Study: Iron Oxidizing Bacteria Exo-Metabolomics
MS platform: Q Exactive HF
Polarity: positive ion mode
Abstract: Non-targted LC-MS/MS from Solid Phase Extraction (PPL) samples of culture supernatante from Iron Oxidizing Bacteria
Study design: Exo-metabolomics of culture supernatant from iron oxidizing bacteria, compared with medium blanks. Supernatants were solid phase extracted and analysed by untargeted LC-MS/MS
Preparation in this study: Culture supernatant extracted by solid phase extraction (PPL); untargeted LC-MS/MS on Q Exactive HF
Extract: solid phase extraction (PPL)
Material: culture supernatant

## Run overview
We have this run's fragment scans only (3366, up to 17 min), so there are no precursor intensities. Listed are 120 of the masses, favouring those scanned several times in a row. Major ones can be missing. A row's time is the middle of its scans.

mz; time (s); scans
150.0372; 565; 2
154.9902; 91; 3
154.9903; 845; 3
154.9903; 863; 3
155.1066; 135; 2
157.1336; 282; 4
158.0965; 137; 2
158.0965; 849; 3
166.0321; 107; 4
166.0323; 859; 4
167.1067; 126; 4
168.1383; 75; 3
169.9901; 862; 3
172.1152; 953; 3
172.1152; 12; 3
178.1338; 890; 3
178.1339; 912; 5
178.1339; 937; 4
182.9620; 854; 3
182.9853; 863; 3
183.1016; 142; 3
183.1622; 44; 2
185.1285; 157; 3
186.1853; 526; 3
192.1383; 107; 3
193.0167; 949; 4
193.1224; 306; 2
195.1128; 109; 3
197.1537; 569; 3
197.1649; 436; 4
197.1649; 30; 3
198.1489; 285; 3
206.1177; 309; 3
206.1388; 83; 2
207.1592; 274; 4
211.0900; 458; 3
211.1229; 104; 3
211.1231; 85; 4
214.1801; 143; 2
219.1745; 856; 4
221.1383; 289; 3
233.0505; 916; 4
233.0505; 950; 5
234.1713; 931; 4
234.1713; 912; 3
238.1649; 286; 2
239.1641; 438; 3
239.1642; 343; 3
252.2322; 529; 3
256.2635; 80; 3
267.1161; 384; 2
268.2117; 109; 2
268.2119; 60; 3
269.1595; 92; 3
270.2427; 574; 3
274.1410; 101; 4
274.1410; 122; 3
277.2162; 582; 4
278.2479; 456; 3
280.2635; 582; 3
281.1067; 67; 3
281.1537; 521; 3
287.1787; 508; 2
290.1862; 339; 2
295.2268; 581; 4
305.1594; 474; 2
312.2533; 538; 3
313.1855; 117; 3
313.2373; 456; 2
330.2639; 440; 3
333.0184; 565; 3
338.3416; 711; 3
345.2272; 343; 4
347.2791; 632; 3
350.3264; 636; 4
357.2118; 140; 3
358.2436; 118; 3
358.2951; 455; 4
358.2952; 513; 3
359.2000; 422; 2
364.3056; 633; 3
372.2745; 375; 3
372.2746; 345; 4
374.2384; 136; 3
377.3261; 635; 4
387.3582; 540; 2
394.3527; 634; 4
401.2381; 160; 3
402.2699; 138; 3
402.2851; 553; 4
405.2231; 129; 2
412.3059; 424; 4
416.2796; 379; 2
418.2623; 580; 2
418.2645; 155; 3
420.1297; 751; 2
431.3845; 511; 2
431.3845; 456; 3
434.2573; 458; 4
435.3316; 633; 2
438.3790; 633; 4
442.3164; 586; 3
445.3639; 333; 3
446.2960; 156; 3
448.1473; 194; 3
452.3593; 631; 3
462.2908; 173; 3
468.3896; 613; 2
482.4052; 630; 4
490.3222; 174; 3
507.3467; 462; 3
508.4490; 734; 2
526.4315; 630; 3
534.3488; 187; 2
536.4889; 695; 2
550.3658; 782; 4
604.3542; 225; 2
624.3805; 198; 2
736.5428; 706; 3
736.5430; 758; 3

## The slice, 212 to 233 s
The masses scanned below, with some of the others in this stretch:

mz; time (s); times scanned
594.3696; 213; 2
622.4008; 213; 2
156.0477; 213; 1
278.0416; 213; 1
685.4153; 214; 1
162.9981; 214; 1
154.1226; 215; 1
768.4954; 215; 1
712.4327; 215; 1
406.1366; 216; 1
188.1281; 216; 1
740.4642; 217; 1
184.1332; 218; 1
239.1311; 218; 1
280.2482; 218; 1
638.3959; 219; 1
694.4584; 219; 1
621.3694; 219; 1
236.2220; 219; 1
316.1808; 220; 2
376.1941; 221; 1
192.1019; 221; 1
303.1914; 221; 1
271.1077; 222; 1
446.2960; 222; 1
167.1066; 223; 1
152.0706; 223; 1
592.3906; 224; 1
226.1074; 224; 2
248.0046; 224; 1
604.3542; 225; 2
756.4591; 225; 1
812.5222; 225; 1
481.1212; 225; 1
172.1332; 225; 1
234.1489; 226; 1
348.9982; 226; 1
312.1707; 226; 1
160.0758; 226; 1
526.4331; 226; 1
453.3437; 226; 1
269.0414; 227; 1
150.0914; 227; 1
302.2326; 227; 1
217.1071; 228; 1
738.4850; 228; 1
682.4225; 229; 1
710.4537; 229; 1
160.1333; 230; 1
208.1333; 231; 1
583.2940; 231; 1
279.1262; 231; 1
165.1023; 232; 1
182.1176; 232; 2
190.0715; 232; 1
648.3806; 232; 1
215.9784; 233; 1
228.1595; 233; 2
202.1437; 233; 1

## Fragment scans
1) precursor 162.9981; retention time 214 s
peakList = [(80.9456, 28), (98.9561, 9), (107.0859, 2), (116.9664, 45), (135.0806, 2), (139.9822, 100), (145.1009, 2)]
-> Reads as inorganic or metal-containing ion.

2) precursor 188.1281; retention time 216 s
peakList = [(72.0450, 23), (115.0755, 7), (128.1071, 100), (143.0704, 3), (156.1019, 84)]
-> Ion formula C9H18NO3+; adduct and structure open.
Peak assignments: 156.1019 C8H14NO2+ loss of CH4O; 128.1071 C7H14NO+ loss of C2H4O2; 115.0755 C6H11O2+ loss of C3H7NO; 72.0450 C3H6NO+

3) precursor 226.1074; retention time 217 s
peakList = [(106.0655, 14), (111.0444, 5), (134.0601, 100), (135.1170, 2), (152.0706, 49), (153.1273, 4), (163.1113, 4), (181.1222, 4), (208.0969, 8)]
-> Ion C11H16NO4+, likely [M+H]+ of C11H15NO4; structure open.
Peak assignments: 208.0969 C11H14NO3+ loss of H2O; 152.0706 C8H10NO2+ loss of C3H6O2; 134.0601 C8H8NO+ loss of C3H8O3; 111.0444 C6H7O2+; 106.0655 C7H8N+

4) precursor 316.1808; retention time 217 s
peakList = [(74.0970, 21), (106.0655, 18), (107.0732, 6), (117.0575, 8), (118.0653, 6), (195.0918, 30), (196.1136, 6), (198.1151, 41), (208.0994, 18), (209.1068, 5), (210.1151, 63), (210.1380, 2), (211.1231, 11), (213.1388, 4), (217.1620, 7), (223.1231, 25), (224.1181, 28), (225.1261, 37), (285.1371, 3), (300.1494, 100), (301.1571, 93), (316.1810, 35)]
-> Tentative composition C21H22N3+.
Peak assignments: 316.1810 precursor; 300.1494 C20H18N3+ loss of CH4; 225.1261 C14H15N3+•; 224.1181 C14H14N3+ loss of C7H8; 223.1231 C15H15N2+ loss of C6H7N; 213.1388 C14H17N2+; 211.1231 C14H15N2+; 210.1151 C14H14N2+•; 208.0994 C14H12N2+•; 198.1151 C13H14N2+•; 196.1136 C14H14N+; 195.0918 C13H11N2+; 118.0653 C8H8N+; 106.0655 C7H8N+; 74.0970 C4H12N+
Candidates for C21H21N3 [M+H]+, with the chance of each: CC1=CC(=C(c2ccc(N)cc2)c2ccc(N)c(C)c2)C=CC1=N 0.27; CN=C1C=CC(=C(c2ccc(N)cc2)c2ccc(NC)cc2)C=C1 0.04; something else 0.69

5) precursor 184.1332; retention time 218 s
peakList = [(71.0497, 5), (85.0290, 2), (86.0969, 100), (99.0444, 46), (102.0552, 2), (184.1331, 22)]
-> Ion formula C10H18NO2+; adduct and structure open.
Peak assignments: 184.1331 precursor; 99.0444 C5H7O2+ loss of C5H11N; 86.0969 C5H12N+ loss of C5H6O2; 71.0497 C4H7O+

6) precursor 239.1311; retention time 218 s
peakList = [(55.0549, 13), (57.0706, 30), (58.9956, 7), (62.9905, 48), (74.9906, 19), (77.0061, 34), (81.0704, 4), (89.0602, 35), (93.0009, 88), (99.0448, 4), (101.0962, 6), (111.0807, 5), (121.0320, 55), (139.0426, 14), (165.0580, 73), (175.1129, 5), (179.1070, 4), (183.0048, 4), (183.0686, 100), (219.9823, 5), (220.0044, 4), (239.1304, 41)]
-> Ion C10H23O4S+, likely [M+H]+ of C10H22O4S; structure open.
Peak assignments: 239.1304 precursor; 183.0686 C6H15O4S+ loss of C4H8; 165.0580 C6H13O3S+ loss of C4H10O; 139.0426 C4H11O3S+; 121.0320 C4H9O2S+; 111.0807 C7H11O+; 101.0962 C6H13O+; 93.0009 C2H5O2S+; 89.0602 C4H9O2+; 81.0704 C6H9+; 77.0061 C2H5OS+; 74.9906 C2H3OS+; 62.9905 CH3OS+; 58.9956 C2H3S+; 57.0706 C4H9+; 55.0549 C4H7+

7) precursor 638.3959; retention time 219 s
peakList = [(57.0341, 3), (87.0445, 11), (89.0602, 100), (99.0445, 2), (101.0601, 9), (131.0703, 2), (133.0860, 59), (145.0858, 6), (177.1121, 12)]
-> Ion C27H60NO15+, likely [M+NH4]+ of C27H56O15; structure open.
Peak assignments: 177.1121 C8H17O4+; 145.0858 C7H13O3+; 133.0860 C6H13O3+; 101.0601 C5H9O2+; 89.0602 C4H9O2+; 87.0445 C4H7O2+
Candidates for C27H56O15 [M+NH4]+, with the chance of each: OCCOCCOCCOCCOCCOCCOCCOCCOCCOCCOCCOCOCCOCCO 0.11; OCCOCCOCCOCCOCCOCCOCC(O)COCCOCCOCCOCCOCCOCCO (in silico) 0.10; something else 0.79

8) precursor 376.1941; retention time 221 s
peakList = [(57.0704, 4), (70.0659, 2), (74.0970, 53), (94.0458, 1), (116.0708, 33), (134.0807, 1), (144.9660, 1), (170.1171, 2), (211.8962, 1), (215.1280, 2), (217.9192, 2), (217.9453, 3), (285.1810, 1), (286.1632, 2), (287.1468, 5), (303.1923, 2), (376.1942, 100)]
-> Ranked ion formulas (unconfirmed): C21H30NO3S+ 0.55; C15H31NNaO8+ 0.44. If right, neutral C21H29NO3S, [M+H]+. Assuming C21H30NO3S+: peaks explained: 287.1468 C18H23OS+, 170.1171 C9H16NO2+, 116.0708 C5H10NO2+, 74.0970 C4H12N+, 57.0704 C4H9+. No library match.

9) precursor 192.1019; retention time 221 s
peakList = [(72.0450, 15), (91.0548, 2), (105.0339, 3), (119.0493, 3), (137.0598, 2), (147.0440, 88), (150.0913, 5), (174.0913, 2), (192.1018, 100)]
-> Ion formula C11H14NO2+; adduct and structure open.
Peak assignments: 192.1018 precursor; 150.0913 C9H12NO+ loss of C2H2O; 147.0440 C9H7O2+ loss of C2H7N; 72.0450 C3H6NO+

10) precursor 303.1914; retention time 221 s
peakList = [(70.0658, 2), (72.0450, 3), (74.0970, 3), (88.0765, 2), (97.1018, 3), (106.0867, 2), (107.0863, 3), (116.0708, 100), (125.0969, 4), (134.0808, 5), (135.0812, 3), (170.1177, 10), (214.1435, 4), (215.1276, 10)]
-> Ion C14H27N2O5+, likely [M+H]+ of C14H26N2O5; structure open.
Peak assignments: 215.1276 C11H19O4+ loss of C3H8N2O; 214.1435 C11H20NO3+ loss of C3H7NO2; 170.1177 C9H16NO2+; 134.0808 C5H12NO3+; 116.0708 C5H10NO2+

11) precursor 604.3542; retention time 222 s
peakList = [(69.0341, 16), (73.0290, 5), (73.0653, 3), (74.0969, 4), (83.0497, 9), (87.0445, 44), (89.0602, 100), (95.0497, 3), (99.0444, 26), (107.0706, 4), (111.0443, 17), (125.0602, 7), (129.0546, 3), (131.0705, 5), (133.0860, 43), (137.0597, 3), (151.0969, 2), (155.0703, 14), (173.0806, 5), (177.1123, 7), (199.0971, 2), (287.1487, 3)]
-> Ion C26H54NO14+, likely [M+NH4]+ of C26H50O14; structure open.
Peak assignments: 177.1123 C8H17O4+; 173.0806 C8H13O4+; 155.0703 C8H11O3+; 133.0860 C6H13O3+; 131.0705 C6H11O3+; 125.0602 C7H9O2+; 111.0443 C6H7O2+; 99.0444 C5H7O2+; 89.0602 C4H9O2+; 87.0445 C4H7O2+; 83.0497 C5H7O+; 73.0290 C3H5O2+; 69.0341 C4H5O+

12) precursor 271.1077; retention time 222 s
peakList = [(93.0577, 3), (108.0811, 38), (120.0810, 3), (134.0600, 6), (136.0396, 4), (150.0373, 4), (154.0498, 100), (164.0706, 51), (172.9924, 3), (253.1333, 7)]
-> Ion formula C15H15N2O3+; adduct and structure open.
Peak assignments: 164.0706 C9H10NO2+; 154.0498 C7H8NO3+; 136.0396 C7H6NO2+; 134.0600 C8H8NO+; 108.0811 C7H10N+

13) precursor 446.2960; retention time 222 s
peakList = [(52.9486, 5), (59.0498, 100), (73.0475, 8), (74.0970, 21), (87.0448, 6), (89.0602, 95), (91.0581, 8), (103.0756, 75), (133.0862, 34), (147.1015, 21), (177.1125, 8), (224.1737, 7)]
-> Ion formula C19H44NO10+; adduct and structure open.
Peak assignments: 177.1125 C8H17O4+; 147.1015 C7H15O3+; 133.0862 C6H13O3+; 103.0756 C5H11O2+; 89.0602 C4H9O2+; 87.0448 C4H7O2+; 59.0498 C3H7O+

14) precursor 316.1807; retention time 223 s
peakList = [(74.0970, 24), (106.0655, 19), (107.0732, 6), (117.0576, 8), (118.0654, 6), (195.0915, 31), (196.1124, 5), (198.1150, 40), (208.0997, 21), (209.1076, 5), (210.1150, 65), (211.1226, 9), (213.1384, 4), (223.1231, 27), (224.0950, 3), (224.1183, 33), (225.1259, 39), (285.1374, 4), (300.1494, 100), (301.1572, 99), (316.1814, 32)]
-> Tentative composition C21H22N3+.
Peak assignments: 316.1814 precursor; 301.1572 C20H19N3+•; 300.1494 C20H18N3+ loss of CH4; 225.1259 C14H15N3+•; 224.1183 C14H14N3+ loss of C7H8; 223.1231 C15H15N2+ loss of C6H7N; 213.1384 C14H17N2+; 211.1226 C14H15N2+; 210.1150 C14H14N2+•; 209.1076 C14H13N2+; 208.0997 C14H12N2+•; 198.1150 C13H14N2+•; 196.1124 C14H14N+; 195.0915 C13H11N2+; 118.0654 C8H8N+; 106.0655 C7H8N+; 74.0970 C4H12N+
Candidates for C21H21N3 [M+H]+, with the chance of each: CC1=CC(=C(c2ccc(N)cc2)c2ccc(N)c(C)c2)C=CC1=N 0.27; CN=C1C=CC(=C(c2ccc(N)cc2)c2ccc(NC)cc2)C=C1 0.04; something else 0.69

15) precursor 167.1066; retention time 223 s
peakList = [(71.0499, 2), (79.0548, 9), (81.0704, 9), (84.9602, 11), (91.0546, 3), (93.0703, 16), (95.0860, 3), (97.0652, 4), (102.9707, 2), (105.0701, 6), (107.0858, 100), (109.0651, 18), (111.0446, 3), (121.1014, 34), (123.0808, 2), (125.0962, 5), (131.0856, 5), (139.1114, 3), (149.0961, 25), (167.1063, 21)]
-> Ion formula C10H15O2+; adduct and structure open.
Peak assignments: 167.1063 precursor; 149.0961 C10H13O+ loss of H2O; 131.0856 C10H11+ loss of 2 H2O; 125.0962 C8H13O+ loss of C2H2O; 121.1014 C9H13+ loss of CH2O2; 109.0651 C7H9O+ loss of C3H6O; 107.0858 C8H11+ loss of C2H4O2; 105.0701 C8H9+ loss of C2H6O2; 93.0703 C7H9+ loss of C3H6O2; 81.0704 C6H9+ loss of C4H6O2; 79.0548 C6H7+ loss of C4H8O2

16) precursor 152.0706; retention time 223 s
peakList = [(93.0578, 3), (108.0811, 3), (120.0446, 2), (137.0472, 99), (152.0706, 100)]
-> Ion formula C8H10NO2+; adduct and structure open.
Peak assignments: 152.0706 precursor; 137.0472 C7H7NO2+•

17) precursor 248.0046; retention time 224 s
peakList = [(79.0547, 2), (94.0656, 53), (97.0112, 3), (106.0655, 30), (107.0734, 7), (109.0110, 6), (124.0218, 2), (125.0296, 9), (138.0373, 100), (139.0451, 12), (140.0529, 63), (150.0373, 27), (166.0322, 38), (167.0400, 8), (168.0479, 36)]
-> Ion C8H10NO4S2+, likely [M+H]+ of C8H9NO4S2; structure open.
Peak assignments: 168.0479 C8H10NOS+ loss of SO3; 166.0322 C8H8NOS+ loss of H2O3S; 150.0373 C8H8NS+ loss of H2O4S; 140.0529 C7H10NS+; 139.0451 C7H9NS+•; 138.0373 C7H8NS+; 109.0110 C6H5S+; 106.0655 C7H8N+; 94.0656 C6H8N+
Candidates for C8H9NO4S2 [M+H]+, with the chance of each: CN(C=O)c1ccccc1SS(=O)(=O)O (in silico) 0.12; something else 0.88

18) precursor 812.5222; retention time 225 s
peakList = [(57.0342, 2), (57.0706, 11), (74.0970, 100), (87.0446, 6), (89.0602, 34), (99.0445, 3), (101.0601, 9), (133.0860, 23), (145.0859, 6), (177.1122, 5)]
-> Tentative composition C36H78NO18+. The call may need more than this one scan.
Peak assignments: 177.1122 C8H17O4+; 145.0859 C7H13O3+; 133.0860 C6H13O3+; 101.0601 C5H9O2+; 89.0602 C4H9O2+; 87.0446 C4H7O2+; 57.0706 C4H9+

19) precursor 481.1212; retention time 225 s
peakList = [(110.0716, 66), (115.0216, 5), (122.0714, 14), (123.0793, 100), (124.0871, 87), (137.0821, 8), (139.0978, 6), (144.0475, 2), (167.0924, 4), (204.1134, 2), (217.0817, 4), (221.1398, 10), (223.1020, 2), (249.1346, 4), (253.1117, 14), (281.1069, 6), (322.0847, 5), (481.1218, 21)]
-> Small ions: 139.0978 C6H11N4+, 137.0821 C6H9N4+, 124.0871 C6H10N3+, 122.0714 C6H8N3+, 110.0716 C5H8N3+. No confident formula. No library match.

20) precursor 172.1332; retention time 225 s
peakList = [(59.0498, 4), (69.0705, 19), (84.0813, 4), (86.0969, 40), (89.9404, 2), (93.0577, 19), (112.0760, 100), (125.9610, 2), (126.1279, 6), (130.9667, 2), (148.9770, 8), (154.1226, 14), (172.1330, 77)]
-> Ion C9H18NO2+, likely [M+H]+ of C9H17NO2; structure open.
Peak assignments: 172.1330 precursor; 154.1226 C9H16NO+ loss of H2O; 126.1279 C8H16N+ loss of CH2O2; 112.0760 C6H10NO+ loss of C3H8O; 93.0577 C6H7N+•; 86.0969 C5H12N+ loss of C4H6O2; 69.0705 C5H9+

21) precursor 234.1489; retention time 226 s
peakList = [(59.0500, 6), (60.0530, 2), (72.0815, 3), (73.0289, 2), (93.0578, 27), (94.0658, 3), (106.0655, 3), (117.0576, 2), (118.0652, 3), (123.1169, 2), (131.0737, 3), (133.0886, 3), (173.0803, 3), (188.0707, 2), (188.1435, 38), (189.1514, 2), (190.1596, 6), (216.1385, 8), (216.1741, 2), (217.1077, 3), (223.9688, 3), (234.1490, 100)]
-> Ion formula C14H20NO2+; adduct and structure open.
Peak assignments: 234.1490 precursor; 216.1385 C14H18NO+ loss of H2O; 190.1596 C13H20N+ loss of CO2; 188.1435 C13H18N+ loss of CH2O2; 123.1169 C9H15+; 118.0652 C8H8N+; 106.0655 C7H8N+; 94.0658 C6H8N+; 93.0578 C6H7N+•; 73.0289 C3H5O2+; 72.0815 C4H10N+; 59.0500 C3H7O+

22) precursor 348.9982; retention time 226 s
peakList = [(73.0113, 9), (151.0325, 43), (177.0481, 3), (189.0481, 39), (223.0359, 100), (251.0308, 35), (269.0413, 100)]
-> Ion C11H13N2O5S3+, likely [M+H]+ of C11H12N2O5S3; structure open.
Peak assignments: 269.0413 C11H13N2O2S2+ loss of SO3; 251.0308 C11H11N2OS2+ loss of H2O4S; 223.0359 C10H11N2S2+; 189.0481 C10H9N2S+; 151.0325 C7H7N2S+; 73.0113 C3H5S+

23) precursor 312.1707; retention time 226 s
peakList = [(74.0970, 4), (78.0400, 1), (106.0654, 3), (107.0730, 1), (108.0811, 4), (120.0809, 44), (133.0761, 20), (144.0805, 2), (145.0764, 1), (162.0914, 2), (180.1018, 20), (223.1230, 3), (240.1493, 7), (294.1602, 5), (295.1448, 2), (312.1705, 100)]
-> Ion formula C18H22N3O2+; adduct and structure open.
Peak assignments: 312.1705 precursor; 295.1448 C18H19N2O2+ loss of NH3; 294.1602 C18H20N3O+ loss of H2O; 240.1493 C15H18N3+ loss of C3H4O2; 223.1230 C15H15N2+ loss of C3H7NO2; 180.1018 C10H14NO2+; 162.0914 C10H12NO+; 133.0761 C8H9N2+; 120.0809 C8H10N+; 108.0811 C7H10N+; 106.0654 C7H8N+; 74.0970 C4H12N+

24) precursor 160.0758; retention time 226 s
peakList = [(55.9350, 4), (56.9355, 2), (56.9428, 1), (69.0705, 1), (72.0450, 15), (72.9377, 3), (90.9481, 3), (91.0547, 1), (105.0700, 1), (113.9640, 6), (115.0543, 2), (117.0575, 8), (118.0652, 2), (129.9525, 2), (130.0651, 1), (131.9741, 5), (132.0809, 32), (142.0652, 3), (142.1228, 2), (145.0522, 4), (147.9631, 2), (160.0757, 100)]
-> Ion C10H10NO+, likely [M+H]+ of C10H9NO; structure open.
Peak assignments: 160.0757 precursor; 145.0522 C9H7NO+•; 142.0652 C10H8N+ loss of H2O; 132.0809 C9H10N+ loss of CO; 130.0651 C9H8N+ loss of CH2O; 118.0652 C8H8N+ loss of C2H2O; 117.0575 C8H7N+•; 115.0543 C9H7+ loss of CH3NO; 72.0450 C3H6NO+ loss of C7H4
Candidates for C10H9NO [M+H]+, with the chance of each: 1-methyl-2-quinolinone, Cn1c(=O)ccc2ccccc21 0.16; 8-Hydroxyquinaldine, Cc1ccc2cccc(O)c2n1 0.13; Echinopsine, Cn1ccc(=O)c2ccccc21 0.09; something else 0.62

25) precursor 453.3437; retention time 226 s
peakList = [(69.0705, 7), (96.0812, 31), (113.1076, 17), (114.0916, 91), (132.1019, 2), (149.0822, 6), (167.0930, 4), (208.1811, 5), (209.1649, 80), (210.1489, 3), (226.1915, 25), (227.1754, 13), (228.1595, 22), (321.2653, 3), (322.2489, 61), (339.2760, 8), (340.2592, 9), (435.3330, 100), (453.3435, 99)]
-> Ion formula C24H45N4O4+; adduct and structure open.
Peak assignments: 453.3435 precursor; 435.3330 C24H43N4O3+ loss of H2O; 339.2760 C18H35N4O2+; 322.2489 C18H32N3O2+; 228.1595 C12H22NO3+; 227.1754 C12H23N2O2+; 226.1915 C12H24N3O+; 209.1649 C12H21N2O+; 208.1811 C12H22N3+; 114.0916 C6H12NO+; 113.1076 C6H13N2+; 96.0812 C6H10N+; 69.0705 C5H9+

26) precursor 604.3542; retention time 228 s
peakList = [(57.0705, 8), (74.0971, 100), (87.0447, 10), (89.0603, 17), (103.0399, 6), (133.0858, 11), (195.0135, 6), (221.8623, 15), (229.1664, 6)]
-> Tentative composition C26H54NO14+. Another ion of the same compound would help confirm this.
Peak assignments: 195.0135 C5H7O8+; 133.0858 C6H13O3+; 103.0399 C4H7O3+; 89.0603 C4H9O2+; 87.0447 C4H7O2+; 57.0705 C4H9+

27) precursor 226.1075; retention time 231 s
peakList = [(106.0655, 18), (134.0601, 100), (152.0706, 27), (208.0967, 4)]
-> Ion C11H16NO4+, likely [M+H]+ of C11H15NO4; structure open.
Peak assignments: 208.0967 C11H14NO3+ loss of H2O; 152.0706 C8H10NO2+ loss of C3H6O2; 134.0601 C8H8NO+ loss of C3H8O3; 106.0655 C7H8N+

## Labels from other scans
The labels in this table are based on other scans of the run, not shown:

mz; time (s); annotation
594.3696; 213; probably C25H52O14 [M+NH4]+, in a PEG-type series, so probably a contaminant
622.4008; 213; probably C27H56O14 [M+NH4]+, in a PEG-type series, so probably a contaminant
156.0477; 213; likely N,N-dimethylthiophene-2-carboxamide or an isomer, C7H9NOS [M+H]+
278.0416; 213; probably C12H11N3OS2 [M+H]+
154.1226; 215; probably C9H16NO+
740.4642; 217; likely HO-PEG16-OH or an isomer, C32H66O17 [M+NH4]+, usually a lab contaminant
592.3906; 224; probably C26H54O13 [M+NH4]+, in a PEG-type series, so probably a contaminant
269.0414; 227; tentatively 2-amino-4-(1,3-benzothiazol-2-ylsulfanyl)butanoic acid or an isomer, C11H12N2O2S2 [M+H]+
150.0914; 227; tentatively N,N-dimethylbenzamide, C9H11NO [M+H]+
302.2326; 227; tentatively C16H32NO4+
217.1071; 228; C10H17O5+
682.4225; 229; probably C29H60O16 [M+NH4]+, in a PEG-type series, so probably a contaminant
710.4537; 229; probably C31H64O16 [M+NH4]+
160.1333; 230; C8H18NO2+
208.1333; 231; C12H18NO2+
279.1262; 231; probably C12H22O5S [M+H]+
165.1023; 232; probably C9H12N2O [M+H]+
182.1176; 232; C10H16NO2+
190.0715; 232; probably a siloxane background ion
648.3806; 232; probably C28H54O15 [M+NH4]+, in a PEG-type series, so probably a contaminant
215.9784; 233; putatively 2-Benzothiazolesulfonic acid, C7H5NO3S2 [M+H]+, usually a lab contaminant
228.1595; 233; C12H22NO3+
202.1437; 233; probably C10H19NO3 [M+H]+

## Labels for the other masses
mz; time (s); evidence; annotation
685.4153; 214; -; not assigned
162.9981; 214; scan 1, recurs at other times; probably an inorganic or metal-containing ion (perhaps background, or a peak's tail)
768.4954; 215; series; probably a PEG-type polymer or detergent, one of a series 44.026 Da apart in neutral mass
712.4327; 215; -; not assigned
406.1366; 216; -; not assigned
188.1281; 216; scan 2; C9H18NO3+
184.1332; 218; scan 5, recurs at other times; C10H18NO2+ (perhaps background, or a peak's tail)
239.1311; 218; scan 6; probably C10H22O4S [M+H]+
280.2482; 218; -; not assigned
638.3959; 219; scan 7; probably C27H56O15 [M+NH4]+, in a PEG-type series, so probably a contaminant
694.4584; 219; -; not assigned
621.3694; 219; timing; probably [M+H]+ of the molecule that gives 638.3959 (C27H56O15), in a PEG-type series, so probably a contaminant
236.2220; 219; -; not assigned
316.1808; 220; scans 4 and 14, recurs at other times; tentatively C21H22N3+ (perhaps background, or a peak's tail)
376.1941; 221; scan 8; not assigned
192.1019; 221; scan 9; C11H14NO2+
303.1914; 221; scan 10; probably C14H26N2O5 [M+H]+
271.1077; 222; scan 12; C15H15N2O3+
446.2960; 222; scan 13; C19H44NO10+, in a PEG-type series, so probably a contaminant
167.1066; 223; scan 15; C10H15O2+
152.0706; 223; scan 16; C8H10NO2+
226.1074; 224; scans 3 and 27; probably C11H15NO4 [M+H]+
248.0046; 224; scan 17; probably C8H9NO4S2 [M+H]+
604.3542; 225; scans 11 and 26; probably C26H50O14 [M+NH4]+, in a PEG-type series, so probably a contaminant
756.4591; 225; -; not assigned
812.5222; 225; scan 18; tentatively C36H78NO18+, in a PEG-type series, so probably a contaminant
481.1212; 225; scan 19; not assigned
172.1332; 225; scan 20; probably C9H17NO2 [M+H]+
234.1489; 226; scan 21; C14H20NO2+
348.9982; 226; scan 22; probably C11H12N2O5S3 [M+H]+
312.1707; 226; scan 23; C18H22N3O2+
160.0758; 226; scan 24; probably C10H9NO [M+H]+
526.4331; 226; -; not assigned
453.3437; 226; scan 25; C24H45N4O4+
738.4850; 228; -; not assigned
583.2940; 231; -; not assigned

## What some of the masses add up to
- At 219 s, 2 masses probably come from one molecule, C27H56O15, in a PEG-type series, so probably a contaminant: 638.3959 [M+NH4]+ and 621.3694 [M+H]+.